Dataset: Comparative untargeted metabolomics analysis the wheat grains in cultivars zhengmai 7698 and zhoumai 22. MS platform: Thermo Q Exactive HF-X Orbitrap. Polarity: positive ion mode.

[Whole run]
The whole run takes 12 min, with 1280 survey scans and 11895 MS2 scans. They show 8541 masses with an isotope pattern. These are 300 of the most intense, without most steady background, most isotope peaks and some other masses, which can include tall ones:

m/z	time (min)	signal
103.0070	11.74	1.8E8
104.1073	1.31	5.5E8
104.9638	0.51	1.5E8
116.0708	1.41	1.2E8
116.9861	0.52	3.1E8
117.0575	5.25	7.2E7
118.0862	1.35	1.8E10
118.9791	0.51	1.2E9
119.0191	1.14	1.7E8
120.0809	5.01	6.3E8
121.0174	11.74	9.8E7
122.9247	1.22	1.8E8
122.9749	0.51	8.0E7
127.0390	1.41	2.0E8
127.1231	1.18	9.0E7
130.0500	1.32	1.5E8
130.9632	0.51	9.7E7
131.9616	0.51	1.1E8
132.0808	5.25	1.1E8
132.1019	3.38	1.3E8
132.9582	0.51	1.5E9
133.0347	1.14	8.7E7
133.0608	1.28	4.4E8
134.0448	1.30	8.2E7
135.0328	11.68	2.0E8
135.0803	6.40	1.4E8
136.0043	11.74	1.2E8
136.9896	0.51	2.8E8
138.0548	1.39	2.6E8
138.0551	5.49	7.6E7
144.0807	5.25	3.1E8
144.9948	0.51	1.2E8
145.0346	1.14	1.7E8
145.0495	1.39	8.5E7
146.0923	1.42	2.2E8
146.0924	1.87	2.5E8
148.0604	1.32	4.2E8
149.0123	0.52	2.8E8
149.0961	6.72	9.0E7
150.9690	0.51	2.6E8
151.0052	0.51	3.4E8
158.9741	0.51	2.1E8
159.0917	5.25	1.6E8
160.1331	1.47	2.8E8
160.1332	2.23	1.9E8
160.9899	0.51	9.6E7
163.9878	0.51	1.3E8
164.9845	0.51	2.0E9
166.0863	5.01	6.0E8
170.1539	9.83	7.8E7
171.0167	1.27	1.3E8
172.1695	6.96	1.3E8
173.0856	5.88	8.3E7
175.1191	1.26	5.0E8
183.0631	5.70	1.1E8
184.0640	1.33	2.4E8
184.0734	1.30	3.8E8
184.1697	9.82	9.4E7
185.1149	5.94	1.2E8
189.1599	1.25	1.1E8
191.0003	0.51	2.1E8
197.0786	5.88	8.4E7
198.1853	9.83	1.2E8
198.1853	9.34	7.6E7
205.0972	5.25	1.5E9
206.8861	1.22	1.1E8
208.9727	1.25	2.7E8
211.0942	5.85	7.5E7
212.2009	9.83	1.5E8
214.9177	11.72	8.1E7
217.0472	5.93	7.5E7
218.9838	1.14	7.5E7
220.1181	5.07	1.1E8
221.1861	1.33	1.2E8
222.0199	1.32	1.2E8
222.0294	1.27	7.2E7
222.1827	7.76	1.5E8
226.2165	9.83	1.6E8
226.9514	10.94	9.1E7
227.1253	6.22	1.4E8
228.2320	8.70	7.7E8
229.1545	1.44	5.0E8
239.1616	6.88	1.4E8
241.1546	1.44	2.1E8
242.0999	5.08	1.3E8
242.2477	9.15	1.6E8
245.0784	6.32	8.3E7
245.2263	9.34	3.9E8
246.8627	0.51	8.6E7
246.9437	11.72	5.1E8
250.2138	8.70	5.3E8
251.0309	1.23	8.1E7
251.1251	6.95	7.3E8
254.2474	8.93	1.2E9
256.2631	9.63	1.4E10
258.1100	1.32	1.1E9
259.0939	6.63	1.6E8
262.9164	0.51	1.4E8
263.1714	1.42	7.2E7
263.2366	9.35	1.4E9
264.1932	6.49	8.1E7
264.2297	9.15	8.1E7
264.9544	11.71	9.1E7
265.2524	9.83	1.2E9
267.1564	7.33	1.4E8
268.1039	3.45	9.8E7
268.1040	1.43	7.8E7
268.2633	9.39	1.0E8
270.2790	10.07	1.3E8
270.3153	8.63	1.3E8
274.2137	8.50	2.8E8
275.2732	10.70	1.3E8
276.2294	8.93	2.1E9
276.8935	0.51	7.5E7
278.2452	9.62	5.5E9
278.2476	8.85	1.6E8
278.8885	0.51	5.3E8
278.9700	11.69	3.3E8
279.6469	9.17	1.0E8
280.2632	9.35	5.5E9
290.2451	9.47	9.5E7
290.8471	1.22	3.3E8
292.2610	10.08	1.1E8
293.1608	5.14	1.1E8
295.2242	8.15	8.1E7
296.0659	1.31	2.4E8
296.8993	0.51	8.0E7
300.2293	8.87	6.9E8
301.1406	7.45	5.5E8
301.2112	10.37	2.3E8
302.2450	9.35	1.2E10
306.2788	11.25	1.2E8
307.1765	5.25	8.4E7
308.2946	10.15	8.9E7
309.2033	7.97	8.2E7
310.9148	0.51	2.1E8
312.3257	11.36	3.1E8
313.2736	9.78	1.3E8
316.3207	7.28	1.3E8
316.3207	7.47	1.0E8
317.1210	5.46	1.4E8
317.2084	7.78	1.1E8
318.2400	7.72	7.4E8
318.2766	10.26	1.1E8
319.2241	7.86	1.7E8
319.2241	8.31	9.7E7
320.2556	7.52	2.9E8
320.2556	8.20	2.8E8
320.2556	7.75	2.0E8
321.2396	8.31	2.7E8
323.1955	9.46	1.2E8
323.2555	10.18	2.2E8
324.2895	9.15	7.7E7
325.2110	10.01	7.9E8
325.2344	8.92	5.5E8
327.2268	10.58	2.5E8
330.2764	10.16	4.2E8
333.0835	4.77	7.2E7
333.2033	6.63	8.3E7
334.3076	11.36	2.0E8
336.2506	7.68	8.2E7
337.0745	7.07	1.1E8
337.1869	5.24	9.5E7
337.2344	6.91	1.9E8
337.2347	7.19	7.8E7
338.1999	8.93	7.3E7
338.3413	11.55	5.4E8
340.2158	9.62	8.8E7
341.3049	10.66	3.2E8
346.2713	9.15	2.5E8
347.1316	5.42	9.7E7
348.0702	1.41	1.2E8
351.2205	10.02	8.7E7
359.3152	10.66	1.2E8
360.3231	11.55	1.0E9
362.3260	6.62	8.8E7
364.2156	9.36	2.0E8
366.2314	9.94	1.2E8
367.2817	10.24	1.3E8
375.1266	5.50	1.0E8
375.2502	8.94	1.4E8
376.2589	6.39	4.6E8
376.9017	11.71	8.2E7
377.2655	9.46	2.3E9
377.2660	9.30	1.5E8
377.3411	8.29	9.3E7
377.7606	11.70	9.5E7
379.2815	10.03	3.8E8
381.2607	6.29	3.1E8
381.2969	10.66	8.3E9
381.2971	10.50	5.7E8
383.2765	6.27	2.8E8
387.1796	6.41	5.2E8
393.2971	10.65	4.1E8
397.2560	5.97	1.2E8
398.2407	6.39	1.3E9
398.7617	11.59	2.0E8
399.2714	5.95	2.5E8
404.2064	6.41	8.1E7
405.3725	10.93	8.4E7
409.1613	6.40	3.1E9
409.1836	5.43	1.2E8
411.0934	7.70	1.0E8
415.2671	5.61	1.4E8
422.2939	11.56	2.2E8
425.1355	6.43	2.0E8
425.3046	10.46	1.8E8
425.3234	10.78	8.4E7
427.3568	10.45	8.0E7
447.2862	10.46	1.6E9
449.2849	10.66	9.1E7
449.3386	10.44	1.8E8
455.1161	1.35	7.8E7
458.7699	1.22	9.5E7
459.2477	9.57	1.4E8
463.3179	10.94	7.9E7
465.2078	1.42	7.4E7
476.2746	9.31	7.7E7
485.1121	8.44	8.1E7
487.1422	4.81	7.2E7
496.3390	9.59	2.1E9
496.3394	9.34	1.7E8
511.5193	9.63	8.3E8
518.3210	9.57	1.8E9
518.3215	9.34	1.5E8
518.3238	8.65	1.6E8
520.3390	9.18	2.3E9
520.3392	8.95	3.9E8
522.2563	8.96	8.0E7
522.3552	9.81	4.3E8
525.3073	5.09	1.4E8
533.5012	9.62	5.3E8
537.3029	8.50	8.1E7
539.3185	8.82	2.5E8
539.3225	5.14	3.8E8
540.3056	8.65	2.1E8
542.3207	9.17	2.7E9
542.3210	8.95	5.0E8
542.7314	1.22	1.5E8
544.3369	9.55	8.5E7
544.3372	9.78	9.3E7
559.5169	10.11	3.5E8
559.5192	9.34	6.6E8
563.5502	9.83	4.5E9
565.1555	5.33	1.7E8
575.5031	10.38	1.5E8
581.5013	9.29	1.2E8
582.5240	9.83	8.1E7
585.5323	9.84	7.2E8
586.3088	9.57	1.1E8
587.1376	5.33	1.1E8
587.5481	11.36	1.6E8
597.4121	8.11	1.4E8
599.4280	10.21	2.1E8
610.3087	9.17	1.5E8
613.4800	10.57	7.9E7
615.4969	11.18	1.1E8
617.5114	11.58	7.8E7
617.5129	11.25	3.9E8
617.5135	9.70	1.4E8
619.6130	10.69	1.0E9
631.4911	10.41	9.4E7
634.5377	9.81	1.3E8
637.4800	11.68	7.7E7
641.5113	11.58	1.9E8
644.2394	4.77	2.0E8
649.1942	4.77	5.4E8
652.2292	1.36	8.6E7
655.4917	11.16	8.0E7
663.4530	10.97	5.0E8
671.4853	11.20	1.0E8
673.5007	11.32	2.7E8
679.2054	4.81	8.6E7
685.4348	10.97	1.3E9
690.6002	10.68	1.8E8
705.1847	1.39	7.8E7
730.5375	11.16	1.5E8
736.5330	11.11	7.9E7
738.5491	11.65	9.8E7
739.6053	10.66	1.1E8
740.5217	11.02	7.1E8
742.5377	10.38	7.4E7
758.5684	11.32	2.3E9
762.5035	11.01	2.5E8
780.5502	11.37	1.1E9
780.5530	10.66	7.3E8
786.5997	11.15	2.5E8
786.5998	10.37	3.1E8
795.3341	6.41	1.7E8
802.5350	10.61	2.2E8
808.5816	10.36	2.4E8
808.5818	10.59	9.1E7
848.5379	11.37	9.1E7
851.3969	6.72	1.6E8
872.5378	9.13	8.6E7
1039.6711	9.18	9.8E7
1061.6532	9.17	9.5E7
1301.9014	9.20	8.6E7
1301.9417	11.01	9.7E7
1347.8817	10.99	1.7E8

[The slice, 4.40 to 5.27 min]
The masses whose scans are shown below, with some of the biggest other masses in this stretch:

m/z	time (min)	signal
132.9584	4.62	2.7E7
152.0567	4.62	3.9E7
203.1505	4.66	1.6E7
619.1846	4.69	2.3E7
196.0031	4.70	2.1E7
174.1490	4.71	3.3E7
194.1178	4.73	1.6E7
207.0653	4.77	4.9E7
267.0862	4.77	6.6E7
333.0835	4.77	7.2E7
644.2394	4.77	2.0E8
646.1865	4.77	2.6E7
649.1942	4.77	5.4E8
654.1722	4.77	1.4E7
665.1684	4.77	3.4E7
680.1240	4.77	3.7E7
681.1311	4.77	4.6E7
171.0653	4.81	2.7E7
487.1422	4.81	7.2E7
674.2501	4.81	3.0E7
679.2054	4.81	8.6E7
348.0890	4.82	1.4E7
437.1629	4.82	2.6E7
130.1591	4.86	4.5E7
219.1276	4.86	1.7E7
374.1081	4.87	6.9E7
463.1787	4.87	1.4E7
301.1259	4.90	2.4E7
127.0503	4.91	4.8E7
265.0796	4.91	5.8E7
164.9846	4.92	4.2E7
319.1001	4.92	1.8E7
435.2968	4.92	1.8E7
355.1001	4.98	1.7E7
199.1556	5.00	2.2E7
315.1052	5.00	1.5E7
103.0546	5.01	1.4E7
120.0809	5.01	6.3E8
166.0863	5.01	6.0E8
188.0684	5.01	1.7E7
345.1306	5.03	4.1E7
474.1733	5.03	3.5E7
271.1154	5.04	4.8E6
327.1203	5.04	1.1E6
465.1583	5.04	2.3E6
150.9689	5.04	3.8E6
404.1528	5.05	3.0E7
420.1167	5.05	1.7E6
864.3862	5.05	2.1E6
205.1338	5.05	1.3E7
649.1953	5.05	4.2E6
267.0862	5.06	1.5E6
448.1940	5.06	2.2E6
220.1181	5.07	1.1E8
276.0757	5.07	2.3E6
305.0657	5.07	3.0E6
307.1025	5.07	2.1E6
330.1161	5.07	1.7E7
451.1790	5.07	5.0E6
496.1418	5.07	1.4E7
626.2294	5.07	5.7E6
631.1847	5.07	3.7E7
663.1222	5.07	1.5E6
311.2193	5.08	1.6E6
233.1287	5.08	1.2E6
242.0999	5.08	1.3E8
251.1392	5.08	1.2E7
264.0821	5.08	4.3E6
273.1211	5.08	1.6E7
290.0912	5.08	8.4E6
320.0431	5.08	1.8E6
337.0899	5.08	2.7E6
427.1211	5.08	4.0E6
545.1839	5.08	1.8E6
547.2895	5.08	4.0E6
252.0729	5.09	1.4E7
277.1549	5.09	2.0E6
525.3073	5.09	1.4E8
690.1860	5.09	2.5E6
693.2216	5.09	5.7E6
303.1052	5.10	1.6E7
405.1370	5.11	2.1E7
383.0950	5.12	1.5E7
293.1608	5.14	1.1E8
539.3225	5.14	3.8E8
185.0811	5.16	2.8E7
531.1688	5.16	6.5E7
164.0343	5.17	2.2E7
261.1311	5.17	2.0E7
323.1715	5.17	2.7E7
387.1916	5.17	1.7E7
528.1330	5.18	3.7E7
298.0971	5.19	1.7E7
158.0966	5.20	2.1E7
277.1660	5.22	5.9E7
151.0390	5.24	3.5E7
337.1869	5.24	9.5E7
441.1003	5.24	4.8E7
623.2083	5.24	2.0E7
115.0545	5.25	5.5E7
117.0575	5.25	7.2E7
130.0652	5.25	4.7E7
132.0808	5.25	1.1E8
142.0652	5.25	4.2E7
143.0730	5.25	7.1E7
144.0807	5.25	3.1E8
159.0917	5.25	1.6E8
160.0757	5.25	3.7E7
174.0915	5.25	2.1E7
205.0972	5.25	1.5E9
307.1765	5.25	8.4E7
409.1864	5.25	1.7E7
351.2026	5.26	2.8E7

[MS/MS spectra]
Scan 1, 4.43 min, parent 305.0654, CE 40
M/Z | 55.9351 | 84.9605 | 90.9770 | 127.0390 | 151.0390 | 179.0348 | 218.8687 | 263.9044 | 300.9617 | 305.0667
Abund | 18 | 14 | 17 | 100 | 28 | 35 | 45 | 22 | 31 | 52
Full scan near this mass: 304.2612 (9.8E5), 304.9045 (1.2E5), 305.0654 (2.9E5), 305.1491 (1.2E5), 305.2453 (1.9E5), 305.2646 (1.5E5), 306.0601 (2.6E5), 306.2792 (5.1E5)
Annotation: Best ion formula, uncertain: C15H13O7+. The spectrum may be mixed.

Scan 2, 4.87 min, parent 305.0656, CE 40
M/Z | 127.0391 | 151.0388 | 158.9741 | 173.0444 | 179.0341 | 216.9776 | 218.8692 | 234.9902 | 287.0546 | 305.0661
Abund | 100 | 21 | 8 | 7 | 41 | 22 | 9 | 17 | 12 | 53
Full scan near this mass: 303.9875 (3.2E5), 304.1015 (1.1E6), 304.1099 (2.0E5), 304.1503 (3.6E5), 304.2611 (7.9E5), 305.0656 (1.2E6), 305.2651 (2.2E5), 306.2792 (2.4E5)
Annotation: Ion C15H13O7+, likely [M+H]+ of C15H12O7; structure open. (p = 0.95).
Assigned peaks: 305.0661: precursor; 287.0546: C15H11O6+ (H2O lost); 179.0341: C9H7O4+; 173.0444: C7H9O5+; 151.0388: C8H7O3+; 127.0391: C6H7O3+
Ranked candidates for C15H12O7 [M+H]+: 7% O=C1c2c(O)cc(O)cc2OC(c2c(O)cccc2O)C1O; 6% OC1=Cc2c(O)cc(O)cc2OC1(O)c1ccc(O)c(O)c1; 4% Oc1cc(O)c2c(c1)OC1c3c(O)cc(O)cc3OC2C1O (in silico); 3% O=C1c2c(O)cc(O)cc2OCC1c1c(O)cc(O)cc1O (in silico); 80% not listed

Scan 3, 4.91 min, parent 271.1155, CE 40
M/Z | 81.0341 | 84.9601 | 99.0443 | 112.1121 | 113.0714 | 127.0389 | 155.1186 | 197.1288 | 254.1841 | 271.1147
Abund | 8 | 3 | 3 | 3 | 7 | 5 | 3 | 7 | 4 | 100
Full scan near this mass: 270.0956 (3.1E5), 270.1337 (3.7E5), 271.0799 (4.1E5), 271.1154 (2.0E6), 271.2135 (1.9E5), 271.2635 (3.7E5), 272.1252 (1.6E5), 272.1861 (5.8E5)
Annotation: Low-mass fragments fit 155.1186 C8H15N2O+, 113.0714 C5H9N2O+, 112.1121 C7H14N+, 99.0443 C5H7O2+, 81.0341 C5H5O+. No confident formula. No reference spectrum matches.

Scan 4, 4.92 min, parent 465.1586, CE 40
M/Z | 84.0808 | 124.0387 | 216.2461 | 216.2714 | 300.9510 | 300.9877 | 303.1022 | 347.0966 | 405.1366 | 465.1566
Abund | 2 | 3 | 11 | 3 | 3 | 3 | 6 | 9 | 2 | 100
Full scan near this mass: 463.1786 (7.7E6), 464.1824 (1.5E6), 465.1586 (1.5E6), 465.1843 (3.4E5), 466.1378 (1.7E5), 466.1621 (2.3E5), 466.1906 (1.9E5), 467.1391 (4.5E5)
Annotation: Low-mass fragments fit 84.0808 C5H10N+. No confident formula. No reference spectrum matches.

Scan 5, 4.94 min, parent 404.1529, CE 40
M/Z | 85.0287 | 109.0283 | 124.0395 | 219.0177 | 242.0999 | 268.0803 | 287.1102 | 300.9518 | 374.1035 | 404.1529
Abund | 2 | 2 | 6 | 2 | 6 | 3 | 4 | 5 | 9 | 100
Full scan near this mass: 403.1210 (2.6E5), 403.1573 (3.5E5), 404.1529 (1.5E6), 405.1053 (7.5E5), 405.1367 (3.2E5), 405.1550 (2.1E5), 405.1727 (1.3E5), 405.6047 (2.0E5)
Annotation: Best ion formula, uncertain: C15H27NNaO10+. (p = 0.51).
Assigned peaks: 404.1529: precursor; 287.1102: C11H20NaO7+; 268.0803: C10H15NNaO6+; 242.0999: C9H17NNaO5+; 124.0395: C6H6NO2+; 109.0283: C6H5O2+; 85.0287: C4H5O2+

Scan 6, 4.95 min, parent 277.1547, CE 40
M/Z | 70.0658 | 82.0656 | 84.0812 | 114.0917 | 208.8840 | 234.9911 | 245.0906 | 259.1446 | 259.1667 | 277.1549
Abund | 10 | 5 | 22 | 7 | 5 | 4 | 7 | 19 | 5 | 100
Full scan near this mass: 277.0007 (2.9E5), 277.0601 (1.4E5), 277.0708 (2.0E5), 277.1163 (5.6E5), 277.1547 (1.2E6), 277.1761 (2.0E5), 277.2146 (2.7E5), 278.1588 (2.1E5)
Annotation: Best ion formula, uncertain: C15H21N2O3+. This scan alone may not settle the call. (p = 0.70) The spectrum may be mixed.
Assigned peaks: 277.1549: precursor; 259.1446: C15H19N2O2+ (H2O lost); 114.0917: C6H12NO+; 84.0812: C5H10N+; 82.0656: C5H8N+; 70.0658: C4H8N+

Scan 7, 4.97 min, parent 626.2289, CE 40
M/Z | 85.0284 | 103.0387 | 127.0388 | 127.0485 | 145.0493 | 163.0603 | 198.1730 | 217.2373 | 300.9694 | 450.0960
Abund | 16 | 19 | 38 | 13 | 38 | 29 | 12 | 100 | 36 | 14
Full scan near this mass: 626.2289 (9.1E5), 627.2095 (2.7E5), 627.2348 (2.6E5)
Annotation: Best ion formula, uncertain: C25H40NO17+. (p = 0.84).
Assigned peaks: 163.0603: C6H11O5+; 145.0493: C6H9O4+; 127.0388: C6H7O3+; 103.0387: C4H7O3+; 85.0284: C4H5O2+
Ranked candidates for C25H36O17 [M+NH4]+: 10% O=C(C(=O)C(O)C(O)C(O)C(O)COC1OC(COC2OC(CO)C(O)C(O)C2O)C(O)C(O)C1O)c1ccccc1; 90% not listed

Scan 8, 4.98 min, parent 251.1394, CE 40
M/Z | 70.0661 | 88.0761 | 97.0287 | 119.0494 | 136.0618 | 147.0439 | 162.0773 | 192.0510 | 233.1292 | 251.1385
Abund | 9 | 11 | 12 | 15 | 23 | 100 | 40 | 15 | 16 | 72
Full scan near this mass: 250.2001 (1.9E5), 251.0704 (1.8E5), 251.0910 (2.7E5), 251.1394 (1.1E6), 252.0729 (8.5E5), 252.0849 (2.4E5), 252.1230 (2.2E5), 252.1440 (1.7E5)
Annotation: Ion C13H19N2O3+, likely [M+H]+ of C13H18N2O3; structure open. (p = 0.78).
Assigned peaks: 251.1385: precursor; 233.1292: C13H17N2O2+ (H2O lost); 147.0439: C9H7O2+; 119.0494: C8H7O+; 97.0287: C5H5O2+; 88.0761: C4H10NO+; 70.0661: C4H8N+
Ranked candidates for C13H18N2O3 [M+H]+: 12% 1-Coumaroyl-2-hydroxyputrescine, NCCC(O)CNC(=O)C=Cc1ccc(O)cc1; 4% NCCCCN(O)C(=O)C=Cc1ccc(O)cc1; 84% not listed

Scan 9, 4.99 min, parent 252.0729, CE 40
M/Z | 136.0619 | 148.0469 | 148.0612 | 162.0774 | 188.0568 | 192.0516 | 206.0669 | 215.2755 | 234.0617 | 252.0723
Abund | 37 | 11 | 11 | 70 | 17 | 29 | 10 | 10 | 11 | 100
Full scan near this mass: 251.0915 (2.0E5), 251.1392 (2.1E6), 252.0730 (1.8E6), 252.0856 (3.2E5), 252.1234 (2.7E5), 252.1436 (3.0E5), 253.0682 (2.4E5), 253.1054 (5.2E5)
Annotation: Ion formula C9H10N5O4+; adduct and structure open. (p = 1.00). Likely class: Carboxylic acids and derivatives.
Assigned peaks: 252.0723: precursor; 234.0617: C9H8N5O3+ (H2O lost); 206.0669: C8H8N5O2+ (CH2O2 lost); 192.0516: C7H6N5O2+ (C2H4O2 lost); 188.0568: C8H6N5O+ (CH2O2 + H2O lost); 162.0774: C7H8N5+ (C2H2O4 lost); 136.0619: C5H6N5+

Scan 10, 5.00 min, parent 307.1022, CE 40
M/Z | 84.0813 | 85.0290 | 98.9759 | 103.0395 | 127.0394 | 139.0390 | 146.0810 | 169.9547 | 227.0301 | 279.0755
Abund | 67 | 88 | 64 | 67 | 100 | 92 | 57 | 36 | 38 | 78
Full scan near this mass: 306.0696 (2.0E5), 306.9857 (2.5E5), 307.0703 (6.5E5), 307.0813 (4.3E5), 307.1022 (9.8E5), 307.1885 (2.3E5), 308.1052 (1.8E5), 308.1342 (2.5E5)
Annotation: Mass differences fit C6H12O6 to 127.0394. Low-mass fragments fit 146.0810 C6H12NO3+, 127.0394 C6H7O3+, 103.0395 C4H7O3+, 85.0290 C4H5O2+, 84.0813 C5H10N+. No confident formula. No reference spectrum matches. The spectrum may be mixed.

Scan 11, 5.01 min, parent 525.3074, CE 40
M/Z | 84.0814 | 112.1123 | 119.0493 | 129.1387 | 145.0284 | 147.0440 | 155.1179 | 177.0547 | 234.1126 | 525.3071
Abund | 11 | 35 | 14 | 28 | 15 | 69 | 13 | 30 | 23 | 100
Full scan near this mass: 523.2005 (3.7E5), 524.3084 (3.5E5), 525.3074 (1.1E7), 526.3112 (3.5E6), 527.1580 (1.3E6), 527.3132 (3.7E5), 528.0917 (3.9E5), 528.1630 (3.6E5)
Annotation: Tentatively COc1cc(C=CC(=O)N(CCCNCCCCNCCCN)C(=O)C=Cc2ccc(O)cc2)ccc1O or a related isomer (C29H40N4O5, [M+H]+). (p = 0.52).
Assigned peaks: 525.3071: precursor; 234.1126: C13H16NO3+; 177.0547: C10H9O3+; 155.1179: C8H15N2O+; 147.0440: C9H7O2+; 145.0284: C9H5O2+; 129.1387: C7H17N2+; 119.0493: C8H7O+; 112.1123: C7H14N+; 84.0814: C5H10N+
Ranked candidates for C29H40N4O5 [M+H]+: 35% COc1cc(C=CC(=O)N(CCCNCCCCNCCCN)C(=O)C=Cc2ccc(O)cc2)ccc1O; 65% not listed

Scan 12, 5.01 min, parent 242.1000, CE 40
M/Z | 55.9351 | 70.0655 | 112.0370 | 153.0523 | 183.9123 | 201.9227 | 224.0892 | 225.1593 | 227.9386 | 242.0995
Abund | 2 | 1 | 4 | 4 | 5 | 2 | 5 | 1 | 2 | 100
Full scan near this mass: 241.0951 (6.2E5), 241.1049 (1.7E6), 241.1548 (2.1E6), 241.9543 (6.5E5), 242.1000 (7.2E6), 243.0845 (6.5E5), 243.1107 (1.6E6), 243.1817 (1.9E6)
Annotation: Ion formula C9H17NNaO5+; adduct and structure open.

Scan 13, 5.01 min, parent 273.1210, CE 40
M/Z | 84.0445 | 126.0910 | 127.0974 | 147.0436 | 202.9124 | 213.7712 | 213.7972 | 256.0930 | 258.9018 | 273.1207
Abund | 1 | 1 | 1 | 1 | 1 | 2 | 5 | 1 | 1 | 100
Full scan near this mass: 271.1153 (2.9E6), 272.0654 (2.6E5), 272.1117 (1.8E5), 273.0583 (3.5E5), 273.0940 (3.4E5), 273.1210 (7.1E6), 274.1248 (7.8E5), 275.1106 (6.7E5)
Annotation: Elutes with scan 8, and the two masses fit one molecule, C13H18N2O3, as [M+H]+ there and [M+Na]+ here. That would make the ion C13H18N2NaO3+.

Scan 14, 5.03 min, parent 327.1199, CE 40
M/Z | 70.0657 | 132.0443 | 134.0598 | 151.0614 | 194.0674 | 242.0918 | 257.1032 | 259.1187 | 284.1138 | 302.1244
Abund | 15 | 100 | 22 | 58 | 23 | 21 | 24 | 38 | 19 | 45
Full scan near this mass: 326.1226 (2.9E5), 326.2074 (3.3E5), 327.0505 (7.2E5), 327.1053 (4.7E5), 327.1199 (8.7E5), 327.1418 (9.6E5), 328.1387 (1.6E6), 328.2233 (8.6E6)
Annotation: Low-mass fragments fit 70.0657 C4H8N+. No confident formula. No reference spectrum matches. The spectrum may be mixed.

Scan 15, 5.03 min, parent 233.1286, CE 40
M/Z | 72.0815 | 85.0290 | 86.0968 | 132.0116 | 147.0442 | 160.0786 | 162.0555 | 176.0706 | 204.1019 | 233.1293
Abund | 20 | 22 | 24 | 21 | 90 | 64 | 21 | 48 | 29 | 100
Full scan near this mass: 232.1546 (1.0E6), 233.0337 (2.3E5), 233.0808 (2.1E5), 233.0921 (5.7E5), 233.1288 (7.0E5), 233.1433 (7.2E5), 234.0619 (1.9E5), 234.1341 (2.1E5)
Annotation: Best ion formula, uncertain: C13H17N2O2+. This ion alone may not settle the call. (p = 0.77) The spectrum may be mixed.
Assigned peaks: 233.1293: precursor; 204.1019: C12H14NO2+ (CH3N lost); 176.0706: C10H10NO2+ (C3H7N lost); 162.0555: C9H8NO2+ (C4H9N lost); 147.0442: C9H7O2+ (C4H10N2 lost); 86.0968: C5H12N+; 85.0290: C4H5O2+; 72.0815: C4H10N+

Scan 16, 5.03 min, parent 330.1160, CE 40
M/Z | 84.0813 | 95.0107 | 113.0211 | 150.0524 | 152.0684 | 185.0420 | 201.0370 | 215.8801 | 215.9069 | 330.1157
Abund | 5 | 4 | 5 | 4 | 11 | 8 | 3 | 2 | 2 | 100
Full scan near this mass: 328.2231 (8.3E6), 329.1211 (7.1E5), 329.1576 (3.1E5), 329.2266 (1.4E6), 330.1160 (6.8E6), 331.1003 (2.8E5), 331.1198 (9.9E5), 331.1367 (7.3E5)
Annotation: Ion C12H21NNaO8+, likely [M+Na]+ of C12H21NO8; structure open. (p = 0.87).
Assigned peaks: 330.1157: precursor; 201.0370: C6H10NaO6+; 185.0420: C6H10NaO5+; 152.0684: C6H11NNaO2+; 150.0524: C6H9NNaO2+; 113.0211: C3H6NaO3+; 95.0107: C3H4NaO2+; 84.0813: C5H10N+

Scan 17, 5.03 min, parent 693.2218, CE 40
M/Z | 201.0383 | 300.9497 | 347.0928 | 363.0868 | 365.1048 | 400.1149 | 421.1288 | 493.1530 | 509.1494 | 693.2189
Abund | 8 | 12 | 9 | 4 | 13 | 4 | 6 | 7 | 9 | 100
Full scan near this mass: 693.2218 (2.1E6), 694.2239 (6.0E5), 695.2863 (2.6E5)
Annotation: Ion C27H42NaO19+, likely [M+Na]+ of C27H42O19; structure open. (p = 0.89).
Assigned peaks: 693.2189: precursor; 493.1530: C18H30NaO14+; 365.1048: C12H22NaO11+; 363.0868: C21H15O6+; 347.0928: C21H15O5+; 201.0383: C6H10NaO6+

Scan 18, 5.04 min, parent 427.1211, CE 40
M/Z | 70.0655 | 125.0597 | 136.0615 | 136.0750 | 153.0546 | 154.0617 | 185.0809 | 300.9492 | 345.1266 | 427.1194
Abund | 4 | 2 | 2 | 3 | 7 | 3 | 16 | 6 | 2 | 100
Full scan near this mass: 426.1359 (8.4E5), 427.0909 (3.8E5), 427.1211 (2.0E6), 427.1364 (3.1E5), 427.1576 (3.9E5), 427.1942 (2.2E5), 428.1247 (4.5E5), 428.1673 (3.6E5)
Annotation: Low-mass fragments fit 70.0655 C4H8N+. No confident formula. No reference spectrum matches.

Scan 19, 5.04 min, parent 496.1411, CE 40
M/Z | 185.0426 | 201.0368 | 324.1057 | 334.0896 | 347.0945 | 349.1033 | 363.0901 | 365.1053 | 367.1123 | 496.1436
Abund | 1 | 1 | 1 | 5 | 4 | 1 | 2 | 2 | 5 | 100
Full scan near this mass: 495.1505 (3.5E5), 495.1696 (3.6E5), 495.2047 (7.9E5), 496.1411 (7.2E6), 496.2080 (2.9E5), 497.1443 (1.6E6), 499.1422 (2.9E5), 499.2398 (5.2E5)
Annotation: Ion C20H27NNaO12+, likely [M+Na]+ of C20H27NO12; structure open. (p = 0.83).
Assigned peaks: 496.1436: precursor; 367.1123: C13H21NO11+•; 365.1053: C12H22NaO11+; 363.0901: C12H20NaO11+; 347.0945: C12H20NaO10+; 334.0896: C14H17NNaO7+; 324.1057: C13H19NNaO7+; 201.0368: C6H10NaO6+; 185.0426: C6H10NaO5+

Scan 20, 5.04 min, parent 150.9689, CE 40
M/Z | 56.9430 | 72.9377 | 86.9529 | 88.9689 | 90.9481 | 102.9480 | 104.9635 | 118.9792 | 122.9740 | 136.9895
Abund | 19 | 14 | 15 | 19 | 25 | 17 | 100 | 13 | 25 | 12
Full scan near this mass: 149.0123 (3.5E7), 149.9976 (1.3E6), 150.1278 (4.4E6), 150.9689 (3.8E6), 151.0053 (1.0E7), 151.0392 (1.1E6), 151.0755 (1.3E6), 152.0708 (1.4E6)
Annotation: Reads as inorganic or metal-containing ion. (p = 0.80) The spectrum may be mixed.

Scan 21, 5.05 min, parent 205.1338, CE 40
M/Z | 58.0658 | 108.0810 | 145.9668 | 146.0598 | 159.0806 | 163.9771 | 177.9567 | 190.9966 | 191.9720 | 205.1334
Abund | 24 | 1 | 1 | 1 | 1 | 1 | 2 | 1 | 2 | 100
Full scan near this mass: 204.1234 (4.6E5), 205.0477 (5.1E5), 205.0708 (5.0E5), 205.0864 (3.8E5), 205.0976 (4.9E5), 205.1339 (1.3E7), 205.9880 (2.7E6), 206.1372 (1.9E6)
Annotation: Ion C12H17N2O+, likely [M+H]+ of C12H16N2O; structure open. (p = 0.93).
Assigned peaks: 205.1334: precursor; 146.0598: C9H8NO+ (C3H9N lost); 58.0658: C3H8N+
Ranked candidates for C12H16N2O [M+H]+: 49% N-Methylcytisine, CN1CC2CC(C1)c1cccc(=O)n1C2; 51% not listed

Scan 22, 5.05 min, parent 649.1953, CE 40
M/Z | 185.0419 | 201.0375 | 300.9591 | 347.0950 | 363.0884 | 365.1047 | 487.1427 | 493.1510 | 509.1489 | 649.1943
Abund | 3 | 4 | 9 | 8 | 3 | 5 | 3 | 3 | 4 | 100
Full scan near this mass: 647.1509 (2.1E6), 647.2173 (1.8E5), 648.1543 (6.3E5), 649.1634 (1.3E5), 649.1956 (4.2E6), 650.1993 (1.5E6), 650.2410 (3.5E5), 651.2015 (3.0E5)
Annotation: Tentatively COc1cc(OC2OC(COC3OC(COC4OC(CO)C(O)C(O)C4O)C(O)C(O)C3O)C(O)C(O)C2O)ccc1O or a related isomer (C25H38O18, [M+Na]+). (p = 0.52).
Assigned peaks: 649.1943: precursor; 487.1427: C19H28NaO13+; 365.1047: C12H22NaO11+; 347.0950: C12H20NaO10+; 201.0375: C6H10NaO6+; 185.0419: C6H10NaO5+

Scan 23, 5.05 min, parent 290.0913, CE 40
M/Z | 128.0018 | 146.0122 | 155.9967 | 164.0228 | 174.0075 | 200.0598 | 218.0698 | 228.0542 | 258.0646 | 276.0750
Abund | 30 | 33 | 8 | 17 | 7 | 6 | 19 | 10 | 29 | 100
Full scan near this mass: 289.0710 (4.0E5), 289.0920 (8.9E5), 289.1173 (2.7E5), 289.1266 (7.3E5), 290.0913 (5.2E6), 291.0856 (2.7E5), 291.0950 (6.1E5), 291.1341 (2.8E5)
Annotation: Reads as metal adduct ion. (p = 0.86)

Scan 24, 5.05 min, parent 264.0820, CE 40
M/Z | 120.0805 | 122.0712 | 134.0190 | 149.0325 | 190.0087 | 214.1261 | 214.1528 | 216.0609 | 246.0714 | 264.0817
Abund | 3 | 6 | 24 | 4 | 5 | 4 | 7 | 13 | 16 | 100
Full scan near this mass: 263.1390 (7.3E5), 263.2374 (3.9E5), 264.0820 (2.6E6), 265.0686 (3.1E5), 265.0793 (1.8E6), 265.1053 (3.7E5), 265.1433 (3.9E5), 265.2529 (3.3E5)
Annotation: Appears at about the same time as scan 12, and the two masses fit one molecule, C9H17NO5, as [M+Na]+ there and [M+2Na-H]+ here. From this scan alone: Mass differences fit H2O to 246.0714. Low-mass fragments fit 122.0712 C6H8N3+, 120.0805 C8H10N+. No confident formula. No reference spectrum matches.

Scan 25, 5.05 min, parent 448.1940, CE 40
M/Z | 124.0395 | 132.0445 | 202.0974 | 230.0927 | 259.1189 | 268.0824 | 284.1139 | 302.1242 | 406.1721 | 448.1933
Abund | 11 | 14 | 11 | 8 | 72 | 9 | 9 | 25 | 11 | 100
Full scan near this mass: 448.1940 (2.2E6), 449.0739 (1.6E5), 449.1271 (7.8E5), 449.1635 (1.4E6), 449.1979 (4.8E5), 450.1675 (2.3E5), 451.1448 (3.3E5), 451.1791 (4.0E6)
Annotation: Best ion formula, uncertain: C19H26N7O6+. (p = 0.63).
Assigned peaks: 448.1933: precursor; 406.1721: C18H24N5O6+ (CH2N2 lost); 302.1242: C14H16N5O3+; 230.0927: C12H12N3O2+; 202.0974: C11H12N3O+; 132.0445: C8H6NO+; 124.0395: C6H6NO2+
Ranked candidates for C19H25N7O6 [M+H]+: 18% NC1=NC2NCC(CNc3ccc(C(=O)NC(CCC(=O)O)C(=O)O)cc3)NC2C(=O)N1; 82% not listed

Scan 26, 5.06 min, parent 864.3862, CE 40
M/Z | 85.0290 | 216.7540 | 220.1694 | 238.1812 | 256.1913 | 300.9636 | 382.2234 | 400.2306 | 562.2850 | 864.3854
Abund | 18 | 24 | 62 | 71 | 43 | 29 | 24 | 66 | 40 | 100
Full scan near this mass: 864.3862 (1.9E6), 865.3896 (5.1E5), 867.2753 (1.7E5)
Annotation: Low-mass fragments fit 85.0290 C4H5O2+. No confident formula. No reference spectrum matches.

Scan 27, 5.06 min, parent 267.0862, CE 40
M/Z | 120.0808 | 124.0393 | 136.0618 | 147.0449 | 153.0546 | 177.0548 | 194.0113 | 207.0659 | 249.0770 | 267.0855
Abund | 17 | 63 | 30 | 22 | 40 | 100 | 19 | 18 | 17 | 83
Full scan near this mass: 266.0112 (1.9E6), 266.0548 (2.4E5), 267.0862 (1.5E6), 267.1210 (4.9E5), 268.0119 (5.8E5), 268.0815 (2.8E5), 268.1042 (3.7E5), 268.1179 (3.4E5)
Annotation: Mass differences fit H2O to 249.0770, C2H4O2 to 207.0659. Low-mass fragments fit 120.0808 C8H10N+. No confident formula. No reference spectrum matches.

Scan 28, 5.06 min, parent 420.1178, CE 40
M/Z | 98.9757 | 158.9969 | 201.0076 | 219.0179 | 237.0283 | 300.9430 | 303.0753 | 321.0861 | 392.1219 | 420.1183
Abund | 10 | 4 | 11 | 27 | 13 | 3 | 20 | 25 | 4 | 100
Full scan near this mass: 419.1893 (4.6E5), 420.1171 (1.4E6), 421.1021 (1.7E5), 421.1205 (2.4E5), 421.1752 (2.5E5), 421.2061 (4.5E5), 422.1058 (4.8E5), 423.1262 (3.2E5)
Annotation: No confident formula. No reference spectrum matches.

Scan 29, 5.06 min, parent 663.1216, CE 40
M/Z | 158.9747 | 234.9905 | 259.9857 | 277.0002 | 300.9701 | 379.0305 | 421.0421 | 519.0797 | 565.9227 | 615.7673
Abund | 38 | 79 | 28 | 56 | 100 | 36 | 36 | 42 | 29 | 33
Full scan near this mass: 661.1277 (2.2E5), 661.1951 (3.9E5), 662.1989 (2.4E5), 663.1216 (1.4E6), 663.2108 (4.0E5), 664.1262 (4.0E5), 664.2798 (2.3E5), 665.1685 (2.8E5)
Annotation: No confident formula. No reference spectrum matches.

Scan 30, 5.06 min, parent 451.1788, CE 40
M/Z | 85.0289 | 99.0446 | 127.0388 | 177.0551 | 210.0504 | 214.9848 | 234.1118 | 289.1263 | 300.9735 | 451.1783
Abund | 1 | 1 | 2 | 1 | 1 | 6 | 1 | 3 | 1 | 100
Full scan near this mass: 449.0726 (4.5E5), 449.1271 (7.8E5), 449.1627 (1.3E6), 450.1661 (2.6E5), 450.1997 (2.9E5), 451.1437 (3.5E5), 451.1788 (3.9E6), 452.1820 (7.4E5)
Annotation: Mass differences fit C6H10O5 to 289.1263. Low-mass fragments fit 99.0446 C5H7O2+, 85.0289 C4H5O2+. No confident formula. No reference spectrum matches.

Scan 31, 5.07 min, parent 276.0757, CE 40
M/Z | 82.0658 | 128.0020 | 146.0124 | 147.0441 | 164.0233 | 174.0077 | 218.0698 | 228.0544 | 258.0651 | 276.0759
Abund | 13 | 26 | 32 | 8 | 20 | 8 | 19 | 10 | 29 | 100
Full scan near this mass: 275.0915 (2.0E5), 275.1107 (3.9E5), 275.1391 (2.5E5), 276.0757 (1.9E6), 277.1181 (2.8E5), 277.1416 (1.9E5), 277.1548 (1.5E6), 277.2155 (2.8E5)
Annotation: Likely calcium adduct ion: CaC9H18NO6+. (p = 0.83)

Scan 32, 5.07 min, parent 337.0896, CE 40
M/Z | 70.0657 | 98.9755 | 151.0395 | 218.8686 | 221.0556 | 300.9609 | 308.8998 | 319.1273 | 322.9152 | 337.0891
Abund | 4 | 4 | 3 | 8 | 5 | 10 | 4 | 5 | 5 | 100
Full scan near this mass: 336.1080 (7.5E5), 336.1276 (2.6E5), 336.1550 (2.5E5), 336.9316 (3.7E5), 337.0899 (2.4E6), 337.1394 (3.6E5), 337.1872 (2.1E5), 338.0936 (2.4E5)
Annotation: Low-mass fragments fit 70.0657 C4H8N+. No confident formula. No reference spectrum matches.

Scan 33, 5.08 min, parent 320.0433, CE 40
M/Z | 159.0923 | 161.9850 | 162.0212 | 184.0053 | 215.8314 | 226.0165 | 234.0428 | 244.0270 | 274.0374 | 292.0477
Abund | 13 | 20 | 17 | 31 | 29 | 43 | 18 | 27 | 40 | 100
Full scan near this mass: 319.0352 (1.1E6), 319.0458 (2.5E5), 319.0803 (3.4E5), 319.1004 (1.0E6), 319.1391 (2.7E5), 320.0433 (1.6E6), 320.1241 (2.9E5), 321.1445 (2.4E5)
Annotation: Mass differences fit CH2O2 to 274.0374, C3H2O3 to 234.0428. Candidate ion formulas, none certain: C13H11N3O5P+ 0.13. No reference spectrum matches.

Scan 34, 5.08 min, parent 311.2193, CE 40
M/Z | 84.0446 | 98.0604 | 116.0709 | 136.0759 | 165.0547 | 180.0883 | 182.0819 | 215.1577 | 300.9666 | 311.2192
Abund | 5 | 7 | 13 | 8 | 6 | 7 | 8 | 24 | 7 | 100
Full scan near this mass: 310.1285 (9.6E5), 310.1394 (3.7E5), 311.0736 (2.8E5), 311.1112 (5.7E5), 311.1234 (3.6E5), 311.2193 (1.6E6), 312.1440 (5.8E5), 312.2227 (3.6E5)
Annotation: Low-mass fragments fit 98.0604 C5H8NO+, 84.0446 C4H6NO+. No confident formula. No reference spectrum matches.

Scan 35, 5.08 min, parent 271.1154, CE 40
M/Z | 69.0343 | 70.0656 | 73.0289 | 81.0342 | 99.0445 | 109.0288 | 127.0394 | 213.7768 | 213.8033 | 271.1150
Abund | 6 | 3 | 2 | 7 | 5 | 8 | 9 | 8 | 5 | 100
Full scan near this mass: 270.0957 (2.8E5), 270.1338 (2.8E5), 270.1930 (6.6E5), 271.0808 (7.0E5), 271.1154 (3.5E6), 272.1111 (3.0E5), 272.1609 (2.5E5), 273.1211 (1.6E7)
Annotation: Low-mass fragments fit 99.0445 C5H7O2+, 81.0342 C5H5O+, 73.0289 C3H5O2+, 70.0656 C4H8N+, 69.0343 C4H5O+. No confident formula. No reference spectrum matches.

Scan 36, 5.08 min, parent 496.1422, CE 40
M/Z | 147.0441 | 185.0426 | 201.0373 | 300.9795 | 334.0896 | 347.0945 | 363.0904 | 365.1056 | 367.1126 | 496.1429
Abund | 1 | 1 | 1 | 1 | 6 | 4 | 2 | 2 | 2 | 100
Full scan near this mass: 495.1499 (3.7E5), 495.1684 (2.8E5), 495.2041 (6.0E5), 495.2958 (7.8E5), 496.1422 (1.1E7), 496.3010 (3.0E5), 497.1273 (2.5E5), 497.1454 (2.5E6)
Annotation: Ion C20H27NNaO12+, likely [M+Na]+ of C20H27NO12; structure open. (p = 0.81). Likely class: Organooxygen compounds.
Assigned peaks: 496.1429: precursor; 367.1126: C13H21NO11+•; 365.1056: C12H22NaO11+; 363.0904: C12H20NaO11+; 347.0945: C12H20NaO10+; 334.0896: C14H17NNaO7+; 300.9795: C8H6NaO11+; 201.0373: C6H10NaO6+; 185.0426: C6H10NaO5+; 147.0441: C9H7O2+

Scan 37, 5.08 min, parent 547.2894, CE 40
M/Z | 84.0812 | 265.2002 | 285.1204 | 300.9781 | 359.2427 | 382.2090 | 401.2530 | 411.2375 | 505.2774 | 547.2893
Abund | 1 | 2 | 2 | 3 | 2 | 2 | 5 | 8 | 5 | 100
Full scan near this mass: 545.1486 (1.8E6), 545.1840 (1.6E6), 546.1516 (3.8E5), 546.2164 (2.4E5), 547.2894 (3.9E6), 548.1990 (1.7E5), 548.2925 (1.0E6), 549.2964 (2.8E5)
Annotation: Elutes with scan 11, and the two masses fit one molecule, C29H40N4O5, as [M+H]+ there and [M+Na]+ here. Tentatively COc1cc(C=CC(=O)N(CCCNCCCCNCCCN)C(=O)C=Cc2ccc(O)cc2)ccc1O or a related isomer (C29H40N4O5, [M+Na]+). This ion alone may not settle the call. (p = 0.51).
Assigned peaks: 547.2893: precursor; 505.2774: C27H38N4NaO4+ (C2H2O lost); 411.2375: C21H32N4NaO3+; 401.2530: C20H34N4NaO3+; 359.2427: C18H32N4NaO2+; 265.2002: C12H26N4NaO+; 84.0812: C5H10N+

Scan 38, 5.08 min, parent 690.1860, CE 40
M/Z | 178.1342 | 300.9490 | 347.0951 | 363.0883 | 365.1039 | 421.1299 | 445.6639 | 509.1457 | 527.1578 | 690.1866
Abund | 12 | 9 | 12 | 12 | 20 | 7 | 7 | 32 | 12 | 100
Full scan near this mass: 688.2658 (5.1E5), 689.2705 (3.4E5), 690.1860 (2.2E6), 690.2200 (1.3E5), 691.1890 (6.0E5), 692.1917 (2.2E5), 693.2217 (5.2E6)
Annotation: No confident formula. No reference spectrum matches.

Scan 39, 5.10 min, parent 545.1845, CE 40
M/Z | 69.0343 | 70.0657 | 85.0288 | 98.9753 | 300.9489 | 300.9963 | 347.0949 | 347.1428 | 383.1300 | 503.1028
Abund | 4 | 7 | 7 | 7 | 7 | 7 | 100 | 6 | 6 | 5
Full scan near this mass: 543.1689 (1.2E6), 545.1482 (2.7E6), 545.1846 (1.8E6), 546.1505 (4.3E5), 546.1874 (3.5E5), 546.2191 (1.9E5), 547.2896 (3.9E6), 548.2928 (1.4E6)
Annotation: Ion C22H34NaO14+, likely [M+Na]+ of C22H34O14; structure open. (p = 0.91).
Assigned peaks: 347.0949: C12H20NaO10+; 85.0288: C4H5O2+; 69.0343: C4H5O+

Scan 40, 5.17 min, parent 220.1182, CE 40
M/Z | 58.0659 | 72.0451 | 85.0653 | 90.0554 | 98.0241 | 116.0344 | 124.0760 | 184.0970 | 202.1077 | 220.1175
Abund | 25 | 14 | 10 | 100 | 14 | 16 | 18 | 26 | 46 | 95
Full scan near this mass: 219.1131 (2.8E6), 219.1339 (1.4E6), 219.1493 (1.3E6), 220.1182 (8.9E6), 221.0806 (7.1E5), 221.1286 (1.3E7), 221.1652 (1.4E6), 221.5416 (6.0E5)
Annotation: Elutes with scan 12, and together they fit one molecule, C9H17NO5, as [M+Na]+ there and [M+H]+ here. [M+H]+ of pantothenic acid (C9H17NO5); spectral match. O=C(NCCC(=O)O)C(O)C(C)(C)CO. Belongs to Organic oxygen compounds > Organooxygen compounds.
Assigned peaks: 220.1175: precursor; 202.1077: C9H16NO4+ (H2O lost); 184.0970: C9H14NO3+ (2 H2O lost); 124.0760: C7H10NO+; 116.0344: C4H6NO3+ (piece *C(=O)NCCC(=O)O); 98.0241: C4H4NO2+; 90.0554: C3H8NO2+; 85.0653: C5H9O+; 72.0451: C3H6NO+

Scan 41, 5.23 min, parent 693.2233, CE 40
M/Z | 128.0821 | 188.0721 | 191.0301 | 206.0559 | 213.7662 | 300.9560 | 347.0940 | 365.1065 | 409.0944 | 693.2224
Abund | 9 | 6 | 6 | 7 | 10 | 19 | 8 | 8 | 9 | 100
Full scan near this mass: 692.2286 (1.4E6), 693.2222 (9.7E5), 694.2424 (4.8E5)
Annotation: Best ion formula, uncertain: C27H42NaO19+. This scan alone may not settle the call.

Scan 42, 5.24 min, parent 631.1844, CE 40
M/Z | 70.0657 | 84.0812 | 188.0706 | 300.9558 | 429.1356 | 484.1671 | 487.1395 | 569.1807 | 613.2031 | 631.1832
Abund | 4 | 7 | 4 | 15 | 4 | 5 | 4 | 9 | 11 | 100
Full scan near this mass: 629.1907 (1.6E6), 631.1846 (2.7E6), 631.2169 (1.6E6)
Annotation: Low-mass fragments fit 84.0812 C5H10N+, 70.0657 C4H8N+. No confident formula. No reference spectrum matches.

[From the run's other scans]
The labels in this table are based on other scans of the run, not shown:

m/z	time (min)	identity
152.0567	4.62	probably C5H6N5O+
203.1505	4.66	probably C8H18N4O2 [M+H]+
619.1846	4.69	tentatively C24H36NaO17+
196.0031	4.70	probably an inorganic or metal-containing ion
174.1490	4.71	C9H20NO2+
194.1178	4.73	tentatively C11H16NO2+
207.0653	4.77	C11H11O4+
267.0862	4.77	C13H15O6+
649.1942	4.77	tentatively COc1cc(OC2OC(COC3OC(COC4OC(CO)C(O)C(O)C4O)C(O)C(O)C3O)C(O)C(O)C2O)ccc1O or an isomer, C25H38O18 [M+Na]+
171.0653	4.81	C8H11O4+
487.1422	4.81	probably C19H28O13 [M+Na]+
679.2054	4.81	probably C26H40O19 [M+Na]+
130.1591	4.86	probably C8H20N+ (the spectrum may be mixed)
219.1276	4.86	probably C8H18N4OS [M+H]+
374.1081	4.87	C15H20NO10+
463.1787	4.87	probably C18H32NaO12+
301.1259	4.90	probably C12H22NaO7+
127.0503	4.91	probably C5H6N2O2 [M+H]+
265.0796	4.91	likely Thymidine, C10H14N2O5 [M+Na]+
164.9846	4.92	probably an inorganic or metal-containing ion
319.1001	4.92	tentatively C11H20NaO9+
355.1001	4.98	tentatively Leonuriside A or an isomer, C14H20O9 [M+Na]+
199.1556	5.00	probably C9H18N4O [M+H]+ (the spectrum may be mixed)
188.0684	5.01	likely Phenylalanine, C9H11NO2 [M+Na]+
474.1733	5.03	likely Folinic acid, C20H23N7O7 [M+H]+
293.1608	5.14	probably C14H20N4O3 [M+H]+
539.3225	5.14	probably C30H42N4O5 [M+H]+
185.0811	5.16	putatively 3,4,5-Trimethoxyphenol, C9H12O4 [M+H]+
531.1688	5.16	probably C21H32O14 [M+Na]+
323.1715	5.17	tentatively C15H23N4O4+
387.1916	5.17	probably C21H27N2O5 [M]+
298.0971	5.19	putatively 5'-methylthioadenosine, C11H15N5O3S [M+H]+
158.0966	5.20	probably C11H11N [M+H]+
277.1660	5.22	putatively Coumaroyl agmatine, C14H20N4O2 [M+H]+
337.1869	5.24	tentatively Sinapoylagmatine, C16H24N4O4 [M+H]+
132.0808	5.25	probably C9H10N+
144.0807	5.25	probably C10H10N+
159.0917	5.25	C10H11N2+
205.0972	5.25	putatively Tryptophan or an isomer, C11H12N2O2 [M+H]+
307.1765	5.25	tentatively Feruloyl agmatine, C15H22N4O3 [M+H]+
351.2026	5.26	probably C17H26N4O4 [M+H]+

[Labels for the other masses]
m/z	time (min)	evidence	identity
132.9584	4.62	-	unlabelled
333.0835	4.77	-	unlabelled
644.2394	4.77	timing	probably [M+NH4]+ of the molecule that gives 649.1942 (C25H38O18)
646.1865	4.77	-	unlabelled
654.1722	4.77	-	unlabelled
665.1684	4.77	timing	probably [M+K]+ of the molecule that gives 649.1942 (C25H38O18)
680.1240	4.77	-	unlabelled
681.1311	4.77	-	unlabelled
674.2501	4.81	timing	probably [M+NH4]+ of the molecule that gives 679.2054 (C26H40O19)
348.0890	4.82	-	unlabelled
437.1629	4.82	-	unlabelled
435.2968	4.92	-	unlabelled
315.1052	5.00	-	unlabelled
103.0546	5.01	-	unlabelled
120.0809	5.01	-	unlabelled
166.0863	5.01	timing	probably [M+H]+ of the molecule that gives 188.0684 (likely Phenylalanine)
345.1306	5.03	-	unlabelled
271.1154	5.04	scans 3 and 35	unlabelled
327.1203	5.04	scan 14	unlabelled
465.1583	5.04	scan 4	unlabelled
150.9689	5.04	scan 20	probably an inorganic or metal-containing ion
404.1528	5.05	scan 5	tentatively C15H27NNaO10+
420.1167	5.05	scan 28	unlabelled
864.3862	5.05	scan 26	unlabelled
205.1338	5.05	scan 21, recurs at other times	probably C12H16N2O [M+H]+ (perhaps background, or a peak's tail)
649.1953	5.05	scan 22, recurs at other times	tentatively COc1cc(OC2OC(COC3OC(COC4OC(CO)C(O)C(O)C4O)C(O)C(O)C3O)C(O)C(O)C2O)ccc1O or an isomer, C25H38O18 [M+Na]+ (perhaps background, or a peak's tail)
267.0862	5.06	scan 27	unlabelled
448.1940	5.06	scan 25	tentatively C19H26N7O6+
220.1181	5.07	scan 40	putatively pantothenic acid, C9H17NO5 [M+H]+
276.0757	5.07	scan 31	probably a calcium adduct ion
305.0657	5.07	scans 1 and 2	probably C15H12O7 [M+H]+
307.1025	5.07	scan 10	unlabelled
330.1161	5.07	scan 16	probably C12H21NO8 [M+Na]+
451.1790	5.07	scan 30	unlabelled
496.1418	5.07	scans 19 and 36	probably C20H27NO12 [M+Na]+
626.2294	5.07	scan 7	tentatively C25H40NO17+
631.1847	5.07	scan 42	unlabelled
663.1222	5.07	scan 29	unlabelled
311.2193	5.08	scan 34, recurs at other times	unlabelled (perhaps background, or a peak's tail)
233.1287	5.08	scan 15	tentatively C13H17N2O2+ (the spectrum may be mixed)
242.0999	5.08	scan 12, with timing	probably [M+Na]+ of the molecule that gives 220.1181 (putatively pantothenic acid)
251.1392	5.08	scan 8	probably C13H18N2O3 [M+H]+
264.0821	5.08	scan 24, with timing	probably [M+2Na-H]+ of the molecule that gives 220.1181 (putatively pantothenic acid)
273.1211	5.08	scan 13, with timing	probably [M+Na]+ of the molecule that gives 251.1392 (C13H18N2O3)
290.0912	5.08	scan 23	probably a metal adduct ion
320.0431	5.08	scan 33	unlabelled
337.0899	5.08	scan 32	unlabelled
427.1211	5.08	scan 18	unlabelled
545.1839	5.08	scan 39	probably C22H34O14 [M+Na]+
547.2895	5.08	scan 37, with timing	probably [M+Na]+ of the molecule that gives 525.3073 (C29H40N4O5)
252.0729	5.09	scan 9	C9H10N5O4+
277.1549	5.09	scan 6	tentatively C15H21N2O3+ (the spectrum may be mixed)
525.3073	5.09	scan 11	tentatively COc1cc(C=CC(=O)N(CCCNCCCCNCCCN)C(=O)C=Cc2ccc(O)cc2)ccc1O or an isomer, C29H40N4O5 [M+H]+
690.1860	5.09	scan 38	unlabelled
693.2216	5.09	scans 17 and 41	probably C27H42O19 [M+Na]+
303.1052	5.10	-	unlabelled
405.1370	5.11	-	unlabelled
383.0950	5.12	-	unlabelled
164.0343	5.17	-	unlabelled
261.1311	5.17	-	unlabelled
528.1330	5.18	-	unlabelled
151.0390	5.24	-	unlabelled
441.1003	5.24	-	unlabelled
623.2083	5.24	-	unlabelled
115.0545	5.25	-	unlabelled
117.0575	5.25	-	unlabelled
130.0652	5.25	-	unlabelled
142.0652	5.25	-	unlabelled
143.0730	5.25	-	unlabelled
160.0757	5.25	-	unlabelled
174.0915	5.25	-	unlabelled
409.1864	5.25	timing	probably [2M+H]+ of the molecule that gives 205.0972 (putatively Tryptophan or an isomer)

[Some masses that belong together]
- At 4.77 min, 3 masses probably come from one molecule, tentatively COc1cc(OC2OC(COC3OC(COC4OC(CO)C(O)C(O)C4O)C(O)C(O)C3O)C(O)C(O)C2O)ccc1O or an isomer (C25H38O18): 649.1942 [M+Na]+, 644.2394 [M+NH4]+ and 665.1684 [M+K]+.
- At 4.81 min, 2 masses probably come from one molecule, C26H40O19: 679.2054 [M+Na]+ and 674.2501 [M+NH4]+.
- At 5.01 min, 2 masses probably come from one molecule, likely Phenylalanine (C9H11NO2): 188.0684 [M+Na]+ and 166.0863 [M+H]+.
- At 5.07 min, 3 masses probably come from one molecule, putatively pantothenic acid (C9H17NO5): 220.1181 [M+H]+, 242.0999 [M+Na]+ and 264.0821 [M+2Na-H]+.
- At 5.08 min, 2 masses probably come from one molecule, C13H18N2O3: 251.1392 [M+H]+ and 273.1211 [M+Na]+.
- At 5.09 min, 2 masses probably come from one molecule, tentatively COc1cc(C=CC(=O)N(CCCNCCCCNCCCN)C(=O)C=Cc2ccc(O)cc2)ccc1O or an isomer (C29H40N4O5): 525.3073 [M+H]+ and 547.2895 [M+Na]+.
- At 5.25 min, 2 masses probably come from one molecule, putatively Tryptophan or an isomer (C11H12N2O2): 205.0972 [M+H]+ and 409.1864 [2M+H]+.